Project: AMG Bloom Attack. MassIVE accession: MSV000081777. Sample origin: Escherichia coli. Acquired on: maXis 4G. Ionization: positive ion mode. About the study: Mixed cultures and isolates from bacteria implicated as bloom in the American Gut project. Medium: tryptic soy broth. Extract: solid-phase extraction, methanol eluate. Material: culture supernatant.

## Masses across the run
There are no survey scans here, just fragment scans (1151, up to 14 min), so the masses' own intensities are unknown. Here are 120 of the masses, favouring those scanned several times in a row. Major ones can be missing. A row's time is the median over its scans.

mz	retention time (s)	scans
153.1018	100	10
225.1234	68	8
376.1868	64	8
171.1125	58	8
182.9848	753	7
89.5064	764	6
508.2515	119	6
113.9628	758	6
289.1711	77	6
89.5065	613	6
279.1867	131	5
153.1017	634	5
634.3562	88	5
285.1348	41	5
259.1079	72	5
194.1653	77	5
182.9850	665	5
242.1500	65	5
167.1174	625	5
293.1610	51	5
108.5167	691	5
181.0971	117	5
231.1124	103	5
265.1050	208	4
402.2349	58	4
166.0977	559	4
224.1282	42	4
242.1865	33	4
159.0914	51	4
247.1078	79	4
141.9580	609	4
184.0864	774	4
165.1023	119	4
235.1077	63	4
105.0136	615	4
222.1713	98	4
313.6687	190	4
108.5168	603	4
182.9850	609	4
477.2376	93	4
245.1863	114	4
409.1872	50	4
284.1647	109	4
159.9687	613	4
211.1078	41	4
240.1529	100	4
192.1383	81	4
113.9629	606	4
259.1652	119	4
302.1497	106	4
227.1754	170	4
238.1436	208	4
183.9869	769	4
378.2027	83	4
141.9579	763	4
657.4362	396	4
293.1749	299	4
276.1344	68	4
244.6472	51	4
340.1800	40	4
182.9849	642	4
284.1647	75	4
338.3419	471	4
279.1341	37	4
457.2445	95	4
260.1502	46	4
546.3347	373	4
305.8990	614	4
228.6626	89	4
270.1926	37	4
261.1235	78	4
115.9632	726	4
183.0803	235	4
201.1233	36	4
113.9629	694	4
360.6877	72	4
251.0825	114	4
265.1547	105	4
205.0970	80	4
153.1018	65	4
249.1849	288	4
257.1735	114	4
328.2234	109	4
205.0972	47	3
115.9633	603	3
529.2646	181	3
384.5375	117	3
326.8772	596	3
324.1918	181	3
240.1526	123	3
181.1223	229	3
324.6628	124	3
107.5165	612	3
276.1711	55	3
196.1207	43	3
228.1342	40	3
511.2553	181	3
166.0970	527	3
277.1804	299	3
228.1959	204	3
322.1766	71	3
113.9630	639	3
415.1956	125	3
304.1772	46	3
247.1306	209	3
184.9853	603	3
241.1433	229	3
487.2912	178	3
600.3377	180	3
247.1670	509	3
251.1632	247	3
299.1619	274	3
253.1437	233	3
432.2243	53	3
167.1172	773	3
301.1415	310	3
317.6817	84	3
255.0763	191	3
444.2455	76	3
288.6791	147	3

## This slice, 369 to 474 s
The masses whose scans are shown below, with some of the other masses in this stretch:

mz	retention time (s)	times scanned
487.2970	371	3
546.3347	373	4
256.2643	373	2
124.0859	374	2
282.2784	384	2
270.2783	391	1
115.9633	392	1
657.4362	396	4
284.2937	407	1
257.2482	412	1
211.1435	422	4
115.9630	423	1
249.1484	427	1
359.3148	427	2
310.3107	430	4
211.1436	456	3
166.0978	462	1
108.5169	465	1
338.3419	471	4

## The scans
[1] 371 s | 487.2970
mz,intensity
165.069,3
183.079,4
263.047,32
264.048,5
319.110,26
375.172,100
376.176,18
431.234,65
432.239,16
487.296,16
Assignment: [M+H]+ of C29H43O4P; best candidate, uncertain: CC(C)(C)c1cc2c(c(C(C)(C)C)c1)OP(=O)(O)Oc1c(cc(C(C)(C)C)cc1C(C)(C)C)C2.
Chance of each structure for C29H43O4P [M+H]+: CC(C)(C)c1cc2c(c(C(C)(C)C)c1)OP(=O)(O)Oc1c(cc(C(C)(C)C)cc1C(C)(C)C)C2, p=56% | COP1(=O)Oc2c(cc(C(C)(C)C)cc2C(C)(C)C)-c2cc(C(C)(C)C)cc(C(C)(C)C)c2O1, p=3% | CC(C)(C)c1cc(C(C)(C)C)c2cc1Cc1cc(c(C(C)(C)C)cc1C(C)(C)C)OP(=O)(O)O2, p=3% | other, p=38%
Fragment ions: m/z 319.110 C17H20O4P+ | m/z 375.172 C21H28O4P+ | m/z 431.234 C25H36O4P+ | m/z 487.296 precursor

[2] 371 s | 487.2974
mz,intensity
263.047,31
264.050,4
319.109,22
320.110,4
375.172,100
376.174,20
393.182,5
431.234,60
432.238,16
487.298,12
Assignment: [M+H]+ of C29H43O4P; best candidate, uncertain: CC(C)(C)c1cc2c(c(C(C)(C)C)c1)OP(=O)(O)Oc1c(cc(C(C)(C)C)cc1C(C)(C)C)C2.
Chance of each structure for C29H43O4P [M+H]+: CC(C)(C)c1cc2c(c(C(C)(C)C)c1)OP(=O)(O)Oc1c(cc(C(C)(C)C)cc1C(C)(C)C)C2, p=56% | COP1(=O)Oc2c(cc(C(C)(C)C)cc2C(C)(C)C)-c2cc(C(C)(C)C)cc(C(C)(C)C)c2O1, p=3% | CC(C)(C)c1cc(C(C)(C)C)c2cc1Cc1cc(c(C(C)(C)C)cc1C(C)(C)C)OP(=O)(O)O2, p=3% | other, p=38%
Fragment ions: m/z 319.109 C17H20O4P+ | m/z 375.172 C21H28O4P+ | m/z 431.234 C25H36O4P+ | m/z 487.298 precursor

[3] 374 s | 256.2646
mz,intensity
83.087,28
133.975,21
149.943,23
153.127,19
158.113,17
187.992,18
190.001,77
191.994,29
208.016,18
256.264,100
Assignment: Best ion formula, uncertain: C16H34NO+. This scan alone may not settle the call. Some main peaks are unassigned, so the spectrum may be mixed.

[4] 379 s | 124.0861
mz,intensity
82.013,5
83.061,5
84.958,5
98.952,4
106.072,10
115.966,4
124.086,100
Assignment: The ion is C6H10N3+. This scan alone may not settle the call.

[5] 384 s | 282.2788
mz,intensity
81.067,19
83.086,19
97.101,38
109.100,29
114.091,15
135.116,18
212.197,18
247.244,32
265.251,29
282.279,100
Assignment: Probably FA 18:1 amide, C18H35NO, as [M+H]+.

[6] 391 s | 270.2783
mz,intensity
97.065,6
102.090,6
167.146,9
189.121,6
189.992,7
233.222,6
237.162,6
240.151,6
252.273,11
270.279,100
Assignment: Best ion formula, uncertain: C17H36NO+. This scan alone may not settle the call.

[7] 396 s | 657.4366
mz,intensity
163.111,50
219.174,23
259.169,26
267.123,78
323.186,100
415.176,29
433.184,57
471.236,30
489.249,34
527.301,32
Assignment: [M+H]+ of C39H60O8; best candidate, uncertain: CC(C)(C)c1cc(CCC(=O)OCC(CO)(CO)COC(=O)CCc2cc(C(C)(C)C)c(O)c(C(C)(C)C)c2)cc(C(C)(C)C)c1O.
Chance of each structure for C39H60O8 [M+H]+: CC(C)(C)c1cc(CCC(=O)OCC(CO)(CO)COC(=O)CCc2cc(C(C)(C)C)c(O)c(C(C)(C)C)c2)cc(C(C)(C)C)c1O, p=63% | CC(C)(C)c1cc(CCC(=O)OCC(C)(COC(=O)CCc2cc(C(C)(C)C)c(O)c(C(C)(C)C)c2)C(O)O)cc(C(C)(C)C)c1O, p=7% | other, p=30%
Fragment ions: m/z 163.111 C11H15O+ | m/z 219.174 C15H23O+ | m/z 259.169 C17H23O2+ | m/z 267.123 C14H19O5+ | m/z 323.186 C18H27O5+ | m/z 415.176 C23H27O7+ | m/z 433.184 C23H29O8+ | m/z 471.236 C27H35O7+ | m/z 489.249 C27H37O8+ | m/z 527.301 C31H43O7+

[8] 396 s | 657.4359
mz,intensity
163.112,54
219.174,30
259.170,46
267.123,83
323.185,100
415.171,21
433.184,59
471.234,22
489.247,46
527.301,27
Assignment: [M+H]+ of C39H60O8; best candidate, uncertain: CC(C)(C)c1cc(CCC(=O)OCC(CO)(CO)COC(=O)CCc2cc(C(C)(C)C)c(O)c(C(C)(C)C)c2)cc(C(C)(C)C)c1O.
Chance of each structure for C39H60O8 [M+H]+: CC(C)(C)c1cc(CCC(=O)OCC(CO)(CO)COC(=O)CCc2cc(C(C)(C)C)c(O)c(C(C)(C)C)c2)cc(C(C)(C)C)c1O, p=63% | CC(C)(C)c1cc(CCC(=O)OCC(C)(COC(=O)CCc2cc(C(C)(C)C)c(O)c(C(C)(C)C)c2)C(O)O)cc(C(C)(C)C)c1O, p=7% | other, p=30%
Fragment ions: m/z 163.112 C11H15O+ | m/z 219.174 C15H23O+ | m/z 259.170 C17H23O2+ | m/z 267.123 C14H19O5+ | m/z 323.185 C18H27O5+ | m/z 415.171 C23H27O7+ | m/z 433.184 C23H29O8+ | m/z 471.234 C27H35O7+ | m/z 489.247 C27H37O8+ | m/z 527.301 C31H43O7+

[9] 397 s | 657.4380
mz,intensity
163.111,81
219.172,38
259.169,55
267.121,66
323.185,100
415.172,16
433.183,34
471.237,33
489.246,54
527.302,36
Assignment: [M+H]+ of C39H60O8; best candidate, uncertain: CC(C)(C)c1cc(CCC(=O)OCC(CO)(CO)COC(=O)CCc2cc(C(C)(C)C)c(O)c(C(C)(C)C)c2)cc(C(C)(C)C)c1O.
Chance of each structure for C39H60O8 [M+H]+: CC(C)(C)c1cc(CCC(=O)OCC(CO)(CO)COC(=O)CCc2cc(C(C)(C)C)c(O)c(C(C)(C)C)c2)cc(C(C)(C)C)c1O, p=61% | CC(C)(C)c1cc(CCC(=O)OCC(C)(COC(=O)CCc2cc(C(C)(C)C)c(O)c(C(C)(C)C)c2)C(O)O)cc(C(C)(C)C)c1O, p=7% | other, p=32%
Fragment ions: m/z 163.111 C11H15O+ | m/z 219.172 C15H23O+ | m/z 259.169 C17H23O2+ | m/z 267.121 C14H19O5+ | m/z 323.185 C18H27O5+ | m/z 415.172 C23H27O7+ | m/z 433.183 C23H29O8+ | m/z 471.237 C27H35O7+ | m/z 489.246 C27H37O8+ | m/z 527.302 C31H43O7+

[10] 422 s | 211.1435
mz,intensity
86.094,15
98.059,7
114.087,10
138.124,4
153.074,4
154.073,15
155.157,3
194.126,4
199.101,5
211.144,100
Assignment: The ion is C11H19N2O2+.

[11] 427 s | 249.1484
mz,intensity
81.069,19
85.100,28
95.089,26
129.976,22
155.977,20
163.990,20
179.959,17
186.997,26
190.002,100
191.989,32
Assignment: Low-mass fragments fit 85.100 C6H13+.

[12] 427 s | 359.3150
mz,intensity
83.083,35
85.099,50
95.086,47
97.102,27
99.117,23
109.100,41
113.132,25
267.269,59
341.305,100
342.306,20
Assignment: Candidate ion formulas, none certain: C21H43O4+, score 0.95. Top candidate: [M+H]+ of C21H42O4. If C21H43O4+: assigned ions: 341.305 C21H41O3+, 267.269 C18H35O+, 113.132 C8H17+, 109.100 C8H13+, 99.117 C7H15+, 97.102 C7H13+, 95.086 C7H11+, 85.099 C6H13+. Precursor loses H2O to 341.305.

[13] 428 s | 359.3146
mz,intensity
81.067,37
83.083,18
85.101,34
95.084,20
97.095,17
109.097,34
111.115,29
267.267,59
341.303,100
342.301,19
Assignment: A weak lead: MG 18:0, C21H42O4, [M+H]+.
Fragment ions: m/z 85.101 C6H13+ | m/z 95.084 C7H11+ | m/z 267.267 C18H35O+ | m/z 341.303 C21H41O3+

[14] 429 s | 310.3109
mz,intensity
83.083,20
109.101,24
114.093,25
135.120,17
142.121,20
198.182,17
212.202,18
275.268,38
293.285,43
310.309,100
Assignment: Probably FA 20:1 amide, C20H39NO, as [M+H]+.

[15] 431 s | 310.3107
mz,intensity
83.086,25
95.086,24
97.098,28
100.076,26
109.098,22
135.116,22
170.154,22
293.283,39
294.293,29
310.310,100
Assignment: Probably FA 20:1 amide, C20H39NO, as [M+H]+.
Fragment ions: m/z 83.086 C6H11+ | m/z 95.086 C7H11+ | m/z 100.076 C5H10NO+ | m/z 135.116 C10H15+ | m/z 170.154 C10H20NO+ | m/z 293.283 C20H37O+ | m/z 310.310 precursor

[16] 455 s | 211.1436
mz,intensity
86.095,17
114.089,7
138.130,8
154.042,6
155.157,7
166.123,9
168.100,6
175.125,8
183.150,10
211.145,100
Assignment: C11H19N2O2+; most likely C11H18N2O2 as [M+H]+. No structure assigned.

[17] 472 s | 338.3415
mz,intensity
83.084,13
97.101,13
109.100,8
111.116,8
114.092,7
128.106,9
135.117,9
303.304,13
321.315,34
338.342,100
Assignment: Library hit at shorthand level: FA 22:1 amide | C22H43NO | [M+H]+.
Fragment ions: m/z 83.084 C6H11+ | m/z 97.101 C7H13+ | m/z 109.100 C8H13+ | m/z 111.116 C8H15+ | m/z 114.092 C6H12NO+ | m/z 128.106 C7H14NO+ | m/z 135.117 C10H15+ | m/z 303.304 C22H39+ | m/z 321.315 C22H41O+ | m/z 338.342 precursor

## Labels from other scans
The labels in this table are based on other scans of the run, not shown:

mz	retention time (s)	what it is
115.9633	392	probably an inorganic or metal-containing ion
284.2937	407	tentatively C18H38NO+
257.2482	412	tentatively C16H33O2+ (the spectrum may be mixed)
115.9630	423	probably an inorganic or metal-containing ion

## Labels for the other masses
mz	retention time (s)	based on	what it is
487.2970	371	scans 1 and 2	tentatively CC(C)(C)c1cc2c(c(C(C)(C)C)c1)OP(=O)(O)Oc1c(cc(C(C)(C)C)cc1C(C)(C)C)C2, C29H43O4P [M+H]+, usually a lab contaminant
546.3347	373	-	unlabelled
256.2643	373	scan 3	tentatively C16H34NO+ (the spectrum may be mixed)
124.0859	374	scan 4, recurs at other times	probably C6H10N3+ (perhaps background, or a peak's tail)
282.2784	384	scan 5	likely FA 18:1 amide, C18H35NO [M+H]+, usually a lab contaminant
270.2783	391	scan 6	tentatively C17H36NO+
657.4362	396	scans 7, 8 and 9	tentatively CC(C)(C)c1cc(CCC(=O)OCC(CO)(CO)COC(=O)CCc2cc(C(C)(C)C)c(O)c(C(C)(C)C)c2)cc(C(C)(C)C)c1O, C39H60O8 [M+H]+, usually a lab contaminant
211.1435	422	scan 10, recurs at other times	probably C11H19N2O2+ (perhaps background, or a peak's tail)
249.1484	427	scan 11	unlabelled
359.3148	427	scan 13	tentatively MG 18:0, C21H42O4 [M+H]+
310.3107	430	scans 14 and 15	likely FA 20:1 amide, C20H39NO [M+H]+
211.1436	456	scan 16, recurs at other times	probably C11H18N2O2 [M+H]+ (perhaps background, or a peak's tail)
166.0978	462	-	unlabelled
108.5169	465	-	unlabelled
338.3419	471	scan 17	putatively FA 22:1 amide, C22H43NO [M+H]+, usually a lab contaminant